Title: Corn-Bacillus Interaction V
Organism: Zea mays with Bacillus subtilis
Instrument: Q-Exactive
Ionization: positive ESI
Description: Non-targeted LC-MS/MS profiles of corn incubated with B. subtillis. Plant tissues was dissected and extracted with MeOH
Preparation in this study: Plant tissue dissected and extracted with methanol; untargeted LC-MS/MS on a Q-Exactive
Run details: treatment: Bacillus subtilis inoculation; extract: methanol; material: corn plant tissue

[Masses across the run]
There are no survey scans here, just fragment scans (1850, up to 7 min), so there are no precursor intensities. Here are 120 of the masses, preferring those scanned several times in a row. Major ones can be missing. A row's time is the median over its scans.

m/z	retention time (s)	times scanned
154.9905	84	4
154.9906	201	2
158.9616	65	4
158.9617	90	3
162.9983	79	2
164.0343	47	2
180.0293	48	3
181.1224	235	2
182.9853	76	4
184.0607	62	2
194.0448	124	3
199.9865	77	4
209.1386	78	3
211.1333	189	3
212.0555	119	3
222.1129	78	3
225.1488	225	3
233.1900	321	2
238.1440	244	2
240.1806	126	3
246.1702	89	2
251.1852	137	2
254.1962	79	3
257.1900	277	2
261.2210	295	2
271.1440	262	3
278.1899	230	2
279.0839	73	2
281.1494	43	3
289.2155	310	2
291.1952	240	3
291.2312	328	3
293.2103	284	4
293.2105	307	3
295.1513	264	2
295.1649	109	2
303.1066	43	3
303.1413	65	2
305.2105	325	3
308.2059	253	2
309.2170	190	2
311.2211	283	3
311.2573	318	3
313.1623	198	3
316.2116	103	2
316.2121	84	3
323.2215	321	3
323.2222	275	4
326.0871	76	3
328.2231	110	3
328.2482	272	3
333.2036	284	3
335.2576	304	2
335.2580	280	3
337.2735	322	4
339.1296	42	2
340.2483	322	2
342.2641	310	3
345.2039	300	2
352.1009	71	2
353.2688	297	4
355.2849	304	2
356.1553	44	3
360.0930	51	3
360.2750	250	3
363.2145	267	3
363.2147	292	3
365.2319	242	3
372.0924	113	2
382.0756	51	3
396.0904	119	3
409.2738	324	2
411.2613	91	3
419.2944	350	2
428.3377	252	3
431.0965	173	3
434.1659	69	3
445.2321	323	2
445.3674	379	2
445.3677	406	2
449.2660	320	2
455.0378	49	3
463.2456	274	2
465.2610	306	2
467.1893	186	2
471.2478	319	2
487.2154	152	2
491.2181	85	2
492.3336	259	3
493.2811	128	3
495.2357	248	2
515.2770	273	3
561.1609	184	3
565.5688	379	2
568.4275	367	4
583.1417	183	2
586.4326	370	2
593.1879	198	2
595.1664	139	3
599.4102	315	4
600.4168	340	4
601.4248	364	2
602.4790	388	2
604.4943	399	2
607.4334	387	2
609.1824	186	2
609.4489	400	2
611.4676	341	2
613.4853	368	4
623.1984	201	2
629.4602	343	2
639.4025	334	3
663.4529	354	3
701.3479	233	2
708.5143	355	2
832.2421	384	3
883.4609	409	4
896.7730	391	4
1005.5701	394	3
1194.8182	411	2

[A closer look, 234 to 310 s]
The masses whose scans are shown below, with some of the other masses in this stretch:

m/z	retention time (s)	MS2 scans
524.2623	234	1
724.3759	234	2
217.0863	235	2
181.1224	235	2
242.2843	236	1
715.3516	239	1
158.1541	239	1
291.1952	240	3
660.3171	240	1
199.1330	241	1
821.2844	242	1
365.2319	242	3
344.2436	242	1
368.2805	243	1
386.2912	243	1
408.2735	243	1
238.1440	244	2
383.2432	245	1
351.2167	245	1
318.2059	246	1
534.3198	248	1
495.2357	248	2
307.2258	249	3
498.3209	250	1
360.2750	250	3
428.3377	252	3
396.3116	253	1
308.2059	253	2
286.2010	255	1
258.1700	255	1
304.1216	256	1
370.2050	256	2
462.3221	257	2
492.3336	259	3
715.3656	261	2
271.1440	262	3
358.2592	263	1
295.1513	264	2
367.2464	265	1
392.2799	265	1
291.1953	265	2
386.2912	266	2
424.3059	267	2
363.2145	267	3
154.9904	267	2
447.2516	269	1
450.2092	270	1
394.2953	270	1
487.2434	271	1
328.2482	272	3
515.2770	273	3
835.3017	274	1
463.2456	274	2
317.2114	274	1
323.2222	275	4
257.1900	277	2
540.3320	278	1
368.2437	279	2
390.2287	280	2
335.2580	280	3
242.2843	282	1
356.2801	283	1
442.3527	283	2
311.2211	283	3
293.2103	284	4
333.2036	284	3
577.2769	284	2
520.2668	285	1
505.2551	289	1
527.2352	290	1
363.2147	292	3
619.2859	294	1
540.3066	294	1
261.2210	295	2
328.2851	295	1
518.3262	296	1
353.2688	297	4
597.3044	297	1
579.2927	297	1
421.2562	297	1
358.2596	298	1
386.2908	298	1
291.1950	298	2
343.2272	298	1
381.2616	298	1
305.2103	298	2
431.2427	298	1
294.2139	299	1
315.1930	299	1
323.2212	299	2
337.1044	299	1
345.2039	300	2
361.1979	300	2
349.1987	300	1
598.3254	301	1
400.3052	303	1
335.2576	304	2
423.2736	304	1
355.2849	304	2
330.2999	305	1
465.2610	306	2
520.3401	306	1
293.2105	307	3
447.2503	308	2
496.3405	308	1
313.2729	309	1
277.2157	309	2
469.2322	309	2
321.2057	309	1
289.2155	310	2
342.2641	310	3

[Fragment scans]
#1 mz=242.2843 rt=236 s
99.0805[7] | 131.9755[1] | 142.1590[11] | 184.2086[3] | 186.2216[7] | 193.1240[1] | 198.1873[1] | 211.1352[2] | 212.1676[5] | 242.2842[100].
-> Ion formula C16H36N+; adduct and structure open. Likely class: Organonitrogen compounds.
Annotated peaks: 142.1590 C9H20N+; 186.2216 C12H28N+; 242.2842 C16H36N+ (precursor)

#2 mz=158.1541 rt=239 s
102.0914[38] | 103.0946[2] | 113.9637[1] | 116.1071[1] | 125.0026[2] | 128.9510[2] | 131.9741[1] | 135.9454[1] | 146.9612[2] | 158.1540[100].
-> Ion C9H20NO+, likely [M+H]+ of C9H19NO; structure open.
Annotated peaks: 102.0914 C5H12NO+; 158.1540 C9H20NO+ (precursor)

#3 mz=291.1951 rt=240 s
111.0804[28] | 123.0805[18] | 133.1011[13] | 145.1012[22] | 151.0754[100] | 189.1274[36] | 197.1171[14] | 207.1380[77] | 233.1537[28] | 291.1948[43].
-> Ion formula C18H27O3+; adduct and structure open.
Annotated peaks: 111.0804 C7H11O+; 123.0805 C8H11O+; 133.1011 C10H13+; 145.1012 C11H13+; 151.0754 C9H11O2+; 189.1274 C13H17O+; 197.1171 C11H17O3+; 207.1380 C13H19O2+; 233.1537 C15H21O2+; 291.1948 C18H27O3+ (precursor)

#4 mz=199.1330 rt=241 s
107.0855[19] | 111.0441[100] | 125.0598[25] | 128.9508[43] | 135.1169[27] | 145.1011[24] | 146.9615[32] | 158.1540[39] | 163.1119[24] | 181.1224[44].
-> Ion C11H19O3+, likely [M+H]+ of C11H18O3; structure open.
Annotated peaks: 107.0855 C8H11+; 111.0441 C6H7O2+; 125.0598 C7H9O2+; 135.1169 C10H15+; 145.1011 C11H13+; 163.1119 C11H15O+; 181.1224 C11H17O2+

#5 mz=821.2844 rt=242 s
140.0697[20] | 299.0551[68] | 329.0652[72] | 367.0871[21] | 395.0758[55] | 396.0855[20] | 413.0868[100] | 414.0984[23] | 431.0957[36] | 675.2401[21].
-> Ion formula probably C39H49O19+.
Annotated peaks: 299.0551 C16H11O6+; 329.0652 C17H13O7+; 367.0871 C13H19O12+; 395.0758 C21H15O8+; 396.0855 C21H16O8+•; 413.0868 C21H17O9+; 414.0984 C14H22O14+•; 431.0957 C21H19O10+; 675.2401 C37H39O12+

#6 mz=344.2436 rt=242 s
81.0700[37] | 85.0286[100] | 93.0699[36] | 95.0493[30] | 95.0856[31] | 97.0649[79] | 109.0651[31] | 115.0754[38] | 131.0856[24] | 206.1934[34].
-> Ion C18H34NO5+, likely [M+NH4]+ of C18H30O5; structure open.
Annotated peaks: 81.0700 C6H9+; 85.0286 C4H5O2+; 93.0699 C7H9+; 95.0493 C6H7O+; 95.0856 C7H11+; 97.0649 C6H9O+; 109.0651 C7H9O+; 115.0754 C6H11O2+; 131.0856 C10H11+

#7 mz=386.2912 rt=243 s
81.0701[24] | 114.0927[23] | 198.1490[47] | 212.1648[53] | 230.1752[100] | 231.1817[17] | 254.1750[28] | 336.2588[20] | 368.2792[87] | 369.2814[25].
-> Ion formula probably C21H40NO5+.
Annotated peaks: 81.0701 C6H9+; 198.1490 C11H20NO2+; 212.1648 C12H22NO2+; 230.1752 C12H24NO3+; 254.1750 C14H24NO3+; 368.2792 C21H38NO4+

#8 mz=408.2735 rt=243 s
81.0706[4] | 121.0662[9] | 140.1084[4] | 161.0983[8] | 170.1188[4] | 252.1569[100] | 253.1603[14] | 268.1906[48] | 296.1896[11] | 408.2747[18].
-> Ion formula probably C21H39NNaO5+. This ion alone may not settle the call.
Annotated peaks: 252.1569 C12H23NNaO3+; 268.1906 C15H26NO3+; 408.2747 C21H39NNaO5+ (precursor)

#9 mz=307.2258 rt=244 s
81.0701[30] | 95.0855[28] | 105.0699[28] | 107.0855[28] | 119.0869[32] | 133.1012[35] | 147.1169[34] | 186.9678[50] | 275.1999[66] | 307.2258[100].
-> Ion formula C19H31O3+; adduct and structure open.
Possible structures for C19H30O3 [M+H]+ (probability): CCC=CCC1=C(CCCCCCCC(=O)OC)CCC1=O (in silico): 0.07; CCCC=CC1=C(CCCCCCCC(=O)OC)C(=O)CC1: 0.04; other: 0.89
Annotated peaks: 81.0701 C6H9+; 95.0855 C7H11+; 105.0699 C8H9+; 107.0855 C8H11+; 133.1012 C10H13+; 147.1169 C11H15+; 275.1999 C18H27O2+; 307.2258 C19H31O3+ (precursor)

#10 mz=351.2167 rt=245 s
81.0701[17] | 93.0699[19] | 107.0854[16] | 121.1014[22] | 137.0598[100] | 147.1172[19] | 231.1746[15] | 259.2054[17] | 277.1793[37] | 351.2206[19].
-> Ion formula C20H31O5+; adduct and structure open.
Annotated peaks: 81.0701 C6H9+; 93.0699 C7H9+; 107.0854 C8H11+; 121.1014 C9H13+; 137.0598 C8H9O2+; 147.1172 C11H15+; 231.1746 C16H23O+; 259.2054 C18H27O+; 277.1793 C17H25O3+; 351.2206 C20H31O5+ (precursor)

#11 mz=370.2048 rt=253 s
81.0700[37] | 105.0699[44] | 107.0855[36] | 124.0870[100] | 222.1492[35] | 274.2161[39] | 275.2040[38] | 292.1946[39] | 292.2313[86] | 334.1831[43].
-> Ion formula probably C19H32NO4S+.
Annotated peaks: 81.0700 C6H9+; 105.0699 C8H9+; 107.0855 C8H11+; 222.1492 C13H20NO2+; 274.2161 C18H28NO+; 334.1831 C19H28NO2S+

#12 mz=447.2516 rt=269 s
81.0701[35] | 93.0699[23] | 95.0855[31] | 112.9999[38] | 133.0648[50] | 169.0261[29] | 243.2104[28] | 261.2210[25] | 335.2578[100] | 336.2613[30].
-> Ion C22H40O7P+, likely [M+H]+ of C22H39O7P; structure open.
Possible structures for C22H39O7P [M+H]+ (probability): CCC=CCC=CCC=CCCCCCCCC(=O)OCC(O)COP(=O)(O)OC (in silico): 0.11; CCC=CCC=CCC=CCCCCCCCC(=O)OC(CO)COP(=O)(O)OC (in silico): 0.04; other: 0.85
Annotated peaks: 81.0701 C6H9+; 93.0699 C7H9+; 95.0855 C7H11+; 112.9999 CH6O4P+; 133.0648 C9H9O+; 169.0261 C4H10O5P+; 243.2104 C18H27+; 261.2210 C18H29O+; 335.2578 C21H35O3+

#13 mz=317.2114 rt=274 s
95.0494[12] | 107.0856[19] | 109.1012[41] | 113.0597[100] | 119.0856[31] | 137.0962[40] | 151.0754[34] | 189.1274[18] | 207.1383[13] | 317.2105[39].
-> Ion formula C20H29O3+; adduct and structure open.
Annotated peaks: 95.0494 C6H7O+; 107.0856 C8H11+; 109.1012 C8H13+; 113.0597 C6H9O2+; 119.0856 C9H11+; 137.0962 C9H13O+; 151.0754 C9H11O2+; 189.1274 C13H17O+; 207.1383 C13H19O2+; 317.2105 C20H29O3+ (precursor)

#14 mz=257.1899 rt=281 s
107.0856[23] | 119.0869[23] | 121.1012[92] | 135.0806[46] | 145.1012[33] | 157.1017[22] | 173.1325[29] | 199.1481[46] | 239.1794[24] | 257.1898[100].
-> Ion formula C18H25O+; adduct and structure open.
Annotated peaks: 107.0856 C8H11+; 121.1012 C9H13+; 135.0806 C9H11O+; 145.1012 C11H13+; 157.1017 C12H13+; 173.1325 C13H17+; 199.1481 C15H19+; 239.1794 C18H23+; 257.1898 C18H25O+ (precursor)

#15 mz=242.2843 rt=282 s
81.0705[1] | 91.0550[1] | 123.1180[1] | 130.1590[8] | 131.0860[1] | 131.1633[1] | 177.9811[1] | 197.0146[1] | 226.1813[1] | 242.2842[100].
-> Ion formula C16H36N+; adduct and structure open. Likely class: Organonitrogen compounds.
Annotated peaks: 130.1590 C8H20N+; 242.2842 C16H36N+ (precursor)

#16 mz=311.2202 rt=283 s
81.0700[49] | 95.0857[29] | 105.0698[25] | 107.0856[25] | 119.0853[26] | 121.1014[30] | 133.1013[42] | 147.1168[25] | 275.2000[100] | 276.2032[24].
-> Ion formula C18H31O4+; adduct and structure open.
Annotated peaks: 81.0700 C6H9+; 95.0857 C7H11+; 105.0698 C8H9+; 107.0856 C8H11+; 119.0853 C9H11+; 121.1014 C9H13+; 133.1013 C10H13+; 147.1168 C11H15+; 275.2000 C18H27O2+

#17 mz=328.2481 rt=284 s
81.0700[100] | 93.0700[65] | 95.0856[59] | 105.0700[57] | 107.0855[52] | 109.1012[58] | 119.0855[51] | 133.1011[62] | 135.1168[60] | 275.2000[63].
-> Ion formula C18H34NO4+; adduct and structure open.
Annotated peaks: 81.0700 C6H9+; 93.0700 C7H9+; 95.0856 C7H11+; 105.0700 C8H9+; 107.0855 C8H11+; 109.1012 C8H13+; 119.0855 C9H11+; 133.1011 C10H13+; 135.1168 C10H15+; 275.2000 C18H27O2+

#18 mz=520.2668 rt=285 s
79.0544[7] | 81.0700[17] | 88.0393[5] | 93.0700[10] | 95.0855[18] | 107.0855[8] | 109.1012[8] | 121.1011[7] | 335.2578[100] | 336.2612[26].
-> Ion formula C24H43NO9P+; adduct and structure open.
Annotated peaks: 79.0544 C6H7+; 81.0700 C6H9+; 88.0393 C3H6NO2+; 93.0700 C7H9+; 95.0855 C7H11+; 107.0855 C8H11+; 109.1012 C8H13+; 121.1011 C9H13+; 335.2578 C21H35O3+

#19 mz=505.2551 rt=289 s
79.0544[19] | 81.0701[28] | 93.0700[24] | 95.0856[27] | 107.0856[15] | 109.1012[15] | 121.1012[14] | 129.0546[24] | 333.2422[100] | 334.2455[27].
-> A weak lead: LPG 18:4, C24H41O9P, [M+H]+.
Annotated peaks: 79.0544 C6H7+; 81.0701 C6H9+; 93.0700 C7H9+; 95.0856 C7H11+; 107.0856 C8H11+; 109.1012 C8H13+; 121.1012 C9H13+; 129.0546 C6H9O3+; 333.2422 C21H33O3+

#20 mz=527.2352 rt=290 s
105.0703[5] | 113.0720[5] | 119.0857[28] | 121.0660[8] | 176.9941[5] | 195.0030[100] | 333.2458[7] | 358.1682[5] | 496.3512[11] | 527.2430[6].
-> Comes out with scan 19, and together they fit one molecule, C24H41O9P, as [M+H]+ there and [M+Na]+ here. From this scan alone: Small ions: 119.0857 C9H11+, 105.0703 C8H9+.

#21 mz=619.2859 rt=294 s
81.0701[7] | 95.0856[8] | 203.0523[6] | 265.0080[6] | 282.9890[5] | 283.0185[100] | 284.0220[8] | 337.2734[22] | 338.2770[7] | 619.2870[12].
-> Lipid LPI 18:2 (C27H49O12P, [M+Na]+); chains and positions are not fixed.
Annotated peaks: 81.0701 C6H9+; 95.0856 C7H11+; 203.0523 C6H12NaO6+; 265.0080 C6H11NaO8P+; 283.0185 C6H13NaO9P+; 619.2870 C27H49NaO12P+ (precursor)

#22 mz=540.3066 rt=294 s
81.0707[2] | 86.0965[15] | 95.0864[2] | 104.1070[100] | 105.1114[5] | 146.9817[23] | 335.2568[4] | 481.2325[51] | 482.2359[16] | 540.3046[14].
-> Ion C26H48NNaO7P+, likely [M+Na]+ of C26H48NO7P; structure open.
Annotated peaks: 86.0965 C5H12N+; 104.1070 C5H14NO+; 146.9817 C2H5NaO4P+; 481.2325 C23H39NaO7P+; 540.3046 C26H48NNaO7P+ (precursor)

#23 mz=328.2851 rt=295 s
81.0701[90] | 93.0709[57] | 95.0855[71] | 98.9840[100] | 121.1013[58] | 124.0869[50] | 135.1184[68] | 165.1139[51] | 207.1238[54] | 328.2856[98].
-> Ion formula probably C19H38NO3+. A better scan would help confirm this.

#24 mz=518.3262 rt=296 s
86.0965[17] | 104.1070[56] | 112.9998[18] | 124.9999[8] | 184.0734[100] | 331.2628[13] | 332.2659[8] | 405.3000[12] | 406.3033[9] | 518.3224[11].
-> Elutes with scan 22, and the two masses fit one molecule, C26H48NO7P, as [M+Na]+ there and [M+H]+ here. LPC 18:3, C26H48NO7P, [M+H]+; lysophosphatidylcholine by its class-specific fragments.
Annotated peaks: 86.0965 C5H12N+; 104.1070 C5H14NO+; 112.9998 CH6O4P+; 124.9999 C2H6O4P+; 184.0734 C5H15NO4P+; 331.2628 C22H35O2+; 405.3000 C25H41O4+; 518.3224 C26H49NO7P+ (precursor)

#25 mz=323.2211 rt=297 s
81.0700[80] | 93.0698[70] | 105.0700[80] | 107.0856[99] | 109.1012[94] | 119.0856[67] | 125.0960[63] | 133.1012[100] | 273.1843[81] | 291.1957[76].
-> A weak lead: FA 18:4;O2 methyl ester, C19H30O4, [M+H]+.
Annotated peaks: 81.0700 C6H9+; 93.0698 C7H9+; 105.0700 C8H9+; 107.0856 C8H11+; 109.1012 C8H13+; 119.0856 C9H11+; 125.0960 C8H13O+; 133.1012 C10H13+; 273.1843 C18H25O2+; 291.1957 C18H27O3+

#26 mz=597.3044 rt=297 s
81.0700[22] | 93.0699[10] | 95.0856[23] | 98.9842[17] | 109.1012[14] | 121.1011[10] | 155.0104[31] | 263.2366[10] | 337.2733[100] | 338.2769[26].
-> Comes out with scan 21, and the two masses fit one molecule, C27H49O12P, as [M+Na]+ there and [M+H]+ here. A weak lead: LPI 18:2, C27H49O12P, [M+H]+.
Annotated peaks: 81.0700 C6H9+; 93.0699 C7H9+; 95.0856 C7H11+; 98.9842 H4O4P+; 109.1012 C8H13+; 121.1011 C9H13+; 155.0104 C3H8O5P+; 263.2366 C18H31O+; 337.2733 C21H37O3+

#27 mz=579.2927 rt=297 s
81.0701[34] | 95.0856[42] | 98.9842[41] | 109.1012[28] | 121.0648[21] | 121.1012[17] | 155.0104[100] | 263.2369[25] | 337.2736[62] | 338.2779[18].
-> Ion formula probably C27H48O11P+.
Annotated peaks: 81.0701 C6H9+; 95.0856 C7H11+; 98.9842 H4O4P+; 109.1012 C8H13+; 121.0648 C8H9O+; 121.1012 C9H13+; 155.0104 C3H8O5P+; 263.2369 C18H31O+; 337.2736 C21H37O3+

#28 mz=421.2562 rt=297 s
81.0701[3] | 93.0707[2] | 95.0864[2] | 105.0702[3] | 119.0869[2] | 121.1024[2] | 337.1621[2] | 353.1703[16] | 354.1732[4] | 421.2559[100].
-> Ion formula probably C24H37O6+. A better scan would help confirm this.

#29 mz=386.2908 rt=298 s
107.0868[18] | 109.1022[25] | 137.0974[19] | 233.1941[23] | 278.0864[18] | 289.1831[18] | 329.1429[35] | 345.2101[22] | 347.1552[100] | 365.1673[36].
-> Ion formula probably C21H40NO5+. A better scan would help confirm this. Some main peaks are unassigned, so the spectrum may be mixed.

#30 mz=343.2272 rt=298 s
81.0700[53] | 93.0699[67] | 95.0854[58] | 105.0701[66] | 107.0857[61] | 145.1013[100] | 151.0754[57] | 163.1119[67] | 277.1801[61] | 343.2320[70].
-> Ion formula C22H31O3+; adduct and structure open.
Annotated peaks: 81.0700 C6H9+; 93.0699 C7H9+; 95.0854 C7H11+; 105.0701 C8H9+; 107.0857 C8H11+; 145.1013 C11H13+; 151.0754 C9H11O2+; 163.1119 C11H15O+; 277.1801 C17H25O3+

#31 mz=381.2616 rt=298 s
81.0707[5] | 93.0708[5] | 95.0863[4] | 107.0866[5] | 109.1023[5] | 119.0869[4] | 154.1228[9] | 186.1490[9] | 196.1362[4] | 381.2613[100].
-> Ion formula probably C20H38NaO5+. This ion alone may not settle the call.

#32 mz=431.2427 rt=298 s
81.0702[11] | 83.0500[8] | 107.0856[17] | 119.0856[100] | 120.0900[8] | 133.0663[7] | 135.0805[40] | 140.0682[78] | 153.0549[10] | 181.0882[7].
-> Ion C25H35O6+, likely [M+H]+ of C25H34O6; structure open.
Annotated peaks: 81.0702 C6H9+; 83.0500 C5H7O+; 107.0856 C8H11+; 119.0856 C9H11+; 135.0805 C9H11O+; 153.0549 C8H9O3+

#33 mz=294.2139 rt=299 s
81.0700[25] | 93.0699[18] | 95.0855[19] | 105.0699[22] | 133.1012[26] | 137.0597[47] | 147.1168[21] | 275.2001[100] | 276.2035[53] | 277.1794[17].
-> Ion formula probably C18H29O3+. The selected precursor is its M+1 isotope peak.

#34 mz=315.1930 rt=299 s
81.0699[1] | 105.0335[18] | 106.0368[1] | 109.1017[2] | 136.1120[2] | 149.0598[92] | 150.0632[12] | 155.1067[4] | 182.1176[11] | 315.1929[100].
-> [M+Na]+ of C18H28O3; best candidate, uncertain: 2-nonoxyethyl benzoate, CCCCCCCCCOCCOC(=O)c1ccccc1.
Possible structures for C18H28O3 [M+Na]+ (probability): 2-nonoxyethyl benzoate, CCCCCCCCCOCCOC(=O)c1ccccc1: 0.68; other: 0.32
Annotated peaks: 105.0335 C7H5O+; 149.0598 C9H9O2+; 155.1067 C9H15O2+; 315.1929 C18H28NaO3+ (precursor)

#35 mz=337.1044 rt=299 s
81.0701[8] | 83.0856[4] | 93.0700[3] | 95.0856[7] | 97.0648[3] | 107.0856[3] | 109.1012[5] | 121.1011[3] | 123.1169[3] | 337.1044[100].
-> Ion C18H18NaO5+, likely [M+Na]+ of C18H18O5; structure open.
Annotated peaks: 81.0701 C6H9+; 83.0856 C6H11+; 93.0700 C7H9+; 95.0856 C7H11+; 97.0648 C6H9O+; 107.0856 C8H11+; 109.1012 C8H13+; 121.1011 C9H13+; 337.1044 C18H18NaO5+ (precursor)

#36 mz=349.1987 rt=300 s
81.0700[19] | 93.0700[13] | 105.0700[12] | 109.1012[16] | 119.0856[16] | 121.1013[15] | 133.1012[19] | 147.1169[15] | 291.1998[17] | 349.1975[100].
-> Ion formula probably C18H30NaO5+.
Annotated peaks: 81.0700 C6H9+; 93.0700 C7H9+; 105.0700 C8H9+; 109.1012 C8H13+; 119.0856 C9H11+; 121.1013 C9H13+; 133.1012 C10H13+; 147.1169 C11H15+; 349.1975 C18H30NaO5+ (precursor)

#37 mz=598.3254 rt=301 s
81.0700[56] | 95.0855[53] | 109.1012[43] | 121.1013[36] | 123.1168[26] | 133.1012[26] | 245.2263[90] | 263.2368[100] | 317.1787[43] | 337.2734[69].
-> A weak lead: SQMG 18:2, C27H48O11S, [M+NH4]+.
Annotated peaks: 81.0700 C6H9+; 95.0855 C7H11+; 109.1012 C8H13+; 121.1013 C9H13+; 123.1168 C9H15+; 133.1012 C10H13+; 245.2263 C18H29+; 263.2368 C18H31O+; 317.1787 C16H29O4S+; 337.2734 C21H37O3+

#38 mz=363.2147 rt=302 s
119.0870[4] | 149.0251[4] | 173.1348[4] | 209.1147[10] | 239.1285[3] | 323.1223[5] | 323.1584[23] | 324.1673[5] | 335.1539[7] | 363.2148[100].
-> Ion formula probably C19H32NaO5+. A better scan would help confirm this.

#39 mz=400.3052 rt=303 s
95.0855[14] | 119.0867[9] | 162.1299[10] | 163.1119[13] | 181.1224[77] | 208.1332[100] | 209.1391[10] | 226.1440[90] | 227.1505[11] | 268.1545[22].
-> Ion formula probably C22H42NO5+.
Annotated peaks: 95.0855 C7H11+; 163.1119 C11H15O+; 181.1224 C11H17O2+; 208.1332 C12H18NO2+; 226.1440 C12H20NO3+

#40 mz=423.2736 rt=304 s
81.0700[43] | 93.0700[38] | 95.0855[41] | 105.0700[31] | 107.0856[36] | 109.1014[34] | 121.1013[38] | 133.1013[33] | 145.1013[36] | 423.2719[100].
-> Ion formula C24H39O6+; adduct and structure open.
Annotated peaks: 81.0700 C6H9+; 93.0700 C7H9+; 95.0855 C7H11+; 105.0700 C8H9+; 107.0856 C8H11+; 109.1014 C8H13+; 121.1013 C9H13+; 133.1013 C10H13+; 145.1013 C11H13+; 423.2719 C24H39O6+ (precursor)

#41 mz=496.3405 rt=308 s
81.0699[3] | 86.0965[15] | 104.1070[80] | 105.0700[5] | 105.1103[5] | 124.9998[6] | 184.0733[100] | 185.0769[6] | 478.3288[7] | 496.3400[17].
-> [M+H]+ of LPC 16:0, C24H50NO7P (rule-based lipid annotation). The spectrum gives chain length, not branching or attachment site.
Annotated peaks: 86.0965 C5H12N+; 104.1070 C5H14NO+; 105.0700 C8H9+; 124.9998 C2H6O4P+; 184.0733 C5H15NO4P+; 478.3288 C24H49NO6P+; 496.3400 C24H51NO7P+ (precursor)

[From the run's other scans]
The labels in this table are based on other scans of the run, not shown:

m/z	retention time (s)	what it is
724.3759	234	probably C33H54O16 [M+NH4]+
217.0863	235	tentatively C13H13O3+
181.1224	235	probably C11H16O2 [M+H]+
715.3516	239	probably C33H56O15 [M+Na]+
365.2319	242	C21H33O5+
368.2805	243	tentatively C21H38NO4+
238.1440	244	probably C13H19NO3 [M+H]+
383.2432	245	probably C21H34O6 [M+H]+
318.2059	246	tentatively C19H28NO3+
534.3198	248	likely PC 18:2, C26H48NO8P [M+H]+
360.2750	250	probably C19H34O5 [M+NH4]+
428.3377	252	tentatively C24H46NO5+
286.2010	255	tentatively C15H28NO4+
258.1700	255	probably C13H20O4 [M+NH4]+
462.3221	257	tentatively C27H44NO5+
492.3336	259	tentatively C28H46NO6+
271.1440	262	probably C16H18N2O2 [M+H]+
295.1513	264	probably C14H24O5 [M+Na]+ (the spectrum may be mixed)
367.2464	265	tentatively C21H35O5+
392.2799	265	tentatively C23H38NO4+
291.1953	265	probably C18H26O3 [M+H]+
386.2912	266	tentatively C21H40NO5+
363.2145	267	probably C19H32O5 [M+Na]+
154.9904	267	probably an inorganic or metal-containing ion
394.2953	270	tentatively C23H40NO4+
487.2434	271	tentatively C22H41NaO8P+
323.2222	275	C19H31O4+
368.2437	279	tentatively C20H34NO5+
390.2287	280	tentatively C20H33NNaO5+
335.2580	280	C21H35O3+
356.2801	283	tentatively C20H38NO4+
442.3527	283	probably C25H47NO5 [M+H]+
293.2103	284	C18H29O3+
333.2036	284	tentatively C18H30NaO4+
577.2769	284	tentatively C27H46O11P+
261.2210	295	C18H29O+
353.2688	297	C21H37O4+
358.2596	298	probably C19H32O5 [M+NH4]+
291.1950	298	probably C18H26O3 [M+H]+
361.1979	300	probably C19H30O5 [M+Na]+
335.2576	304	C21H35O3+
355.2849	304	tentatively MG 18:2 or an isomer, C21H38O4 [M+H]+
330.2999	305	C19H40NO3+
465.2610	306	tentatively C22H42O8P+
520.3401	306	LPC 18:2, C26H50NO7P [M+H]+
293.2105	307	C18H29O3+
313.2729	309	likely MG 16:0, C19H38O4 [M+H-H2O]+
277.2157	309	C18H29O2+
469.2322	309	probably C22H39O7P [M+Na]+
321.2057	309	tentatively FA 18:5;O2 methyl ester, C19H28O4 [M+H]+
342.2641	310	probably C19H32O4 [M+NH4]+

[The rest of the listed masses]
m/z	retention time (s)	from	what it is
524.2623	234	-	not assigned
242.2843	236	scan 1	C16H36N+
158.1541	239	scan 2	probably C9H19NO [M+H]+
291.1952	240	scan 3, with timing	probably [M+H-2H2O]+ of the molecule that gives 344.2436 (C18H30O5)
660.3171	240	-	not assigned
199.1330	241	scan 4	probably C11H18O3 [M+H]+
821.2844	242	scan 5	tentatively C39H49O19+
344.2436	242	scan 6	probably C18H30O5 [M+NH4]+
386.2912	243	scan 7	tentatively C21H40NO5+
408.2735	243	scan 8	tentatively C21H39NNaO5+
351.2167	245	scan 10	C20H31O5+
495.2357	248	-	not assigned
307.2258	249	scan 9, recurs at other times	C19H31O3+ (perhaps background, or a peak's tail)
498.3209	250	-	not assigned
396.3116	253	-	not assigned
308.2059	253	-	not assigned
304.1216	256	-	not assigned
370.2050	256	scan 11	tentatively C19H32NO4S+
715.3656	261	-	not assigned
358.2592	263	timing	probably [M+NH4]+ of the molecule that gives 363.2145 (C19H32O5)
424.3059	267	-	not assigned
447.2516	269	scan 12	probably C22H39O7P [M+H]+
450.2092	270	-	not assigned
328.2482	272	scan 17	C18H34NO4+
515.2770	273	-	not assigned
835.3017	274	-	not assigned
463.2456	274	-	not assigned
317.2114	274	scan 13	C20H29O3+
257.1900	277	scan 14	C18H25O+
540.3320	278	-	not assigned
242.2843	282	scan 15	C16H36N+
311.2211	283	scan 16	C18H31O4+
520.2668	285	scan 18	C24H43NO9P+
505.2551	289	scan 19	tentatively LPG 18:4, C24H41O9P [M+H]+
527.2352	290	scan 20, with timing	probably [M+Na]+ of the molecule that gives 505.2551 (tentatively LPG 18:4)
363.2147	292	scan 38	tentatively C19H32NaO5+
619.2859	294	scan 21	LPI 18:2, C27H49O12P [M+Na]+
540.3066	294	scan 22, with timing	probably [M+Na]+ of the molecule that gives 518.3262 (LPC 18:3)
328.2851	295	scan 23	tentatively C19H38NO3+
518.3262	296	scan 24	LPC 18:3, C26H48NO7P [M+H]+
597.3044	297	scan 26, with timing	probably [M+H]+ of the molecule that gives 619.2859 (LPI 18:2)
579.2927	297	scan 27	tentatively C27H48O11P+
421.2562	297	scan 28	tentatively C24H37O6+
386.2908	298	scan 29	tentatively C21H40NO5+ (the spectrum may be mixed)
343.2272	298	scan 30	C22H31O3+
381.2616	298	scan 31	tentatively C20H38NaO5+
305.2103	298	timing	probably [M+H-H2O]+ of the molecule that gives 323.2212 (tentatively FA 18:4;O2 methyl ester)
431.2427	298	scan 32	probably C25H34O6 [M+H]+
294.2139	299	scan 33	perhaps an isotope peak of C18H29O3+
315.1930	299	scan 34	tentatively 2-nonoxyethyl benzoate, C18H28O3 [M+Na]+, usually a lab contaminant
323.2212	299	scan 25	tentatively FA 18:4;O2 methyl ester, C19H30O4 [M+H]+
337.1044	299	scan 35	probably C18H18O5 [M+Na]+
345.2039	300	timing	probably [M+Na]+ of the molecule that gives 323.2212 (tentatively FA 18:4;O2 methyl ester)
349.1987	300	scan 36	tentatively C18H30NaO5+
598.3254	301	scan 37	tentatively SQMG 18:2, C27H48O11S [M+NH4]+
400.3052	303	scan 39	tentatively C22H42NO5+
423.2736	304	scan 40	C24H39O6+
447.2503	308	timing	probably [M+H]+ of the molecule that gives 469.2322 (C22H39O7P)
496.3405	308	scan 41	LPC 16:0, C24H50NO7P [M+H]+
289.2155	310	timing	probably [M+H-2H2O]+ of the molecule that gives 342.2641 (C19H32O4)

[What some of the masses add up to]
- At 242 s, 2 masses probably come from one molecule, C18H30O5: 344.2436 [M+NH4]+ and 291.1952 [M+H-2H2O]+.
- At 267 s, 2 masses probably come from one molecule, C19H32O5: 363.2145 [M+Na]+ and 358.2592 [M+NH4]+.
- At 289 s, 2 masses probably come from one molecule, tentatively LPG 18:4 (C24H41O9P): 505.2551 [M+H]+ and 527.2352 [M+Na]+.
- At 294 s, 2 masses probably come from one molecule, LPI 18:2 (C27H49O12P): 619.2859 [M+Na]+ and 597.3044 [M+H]+.
- At 296 s, 2 masses probably come from one molecule, LPC 18:3 (C26H48NO7P): 518.3262 [M+H]+ and 540.3066 [M+Na]+.
- At 299 s, 3 masses probably come from one molecule, tentatively FA 18:4;O2 methyl ester (C19H30O4): 323.2212 [M+H]+, 345.2039 [M+Na]+ and 305.2103 [M+H-H2O]+.
- At 309 s, 2 masses probably come from one molecule, C22H39O7P: 469.2322 [M+Na]+ and 447.2503 [M+H]+.
- At 310 s, 2 masses probably come from one molecule, C19H32O4: 342.2641 [M+NH4]+ and 289.2155 [M+H-2H2O]+.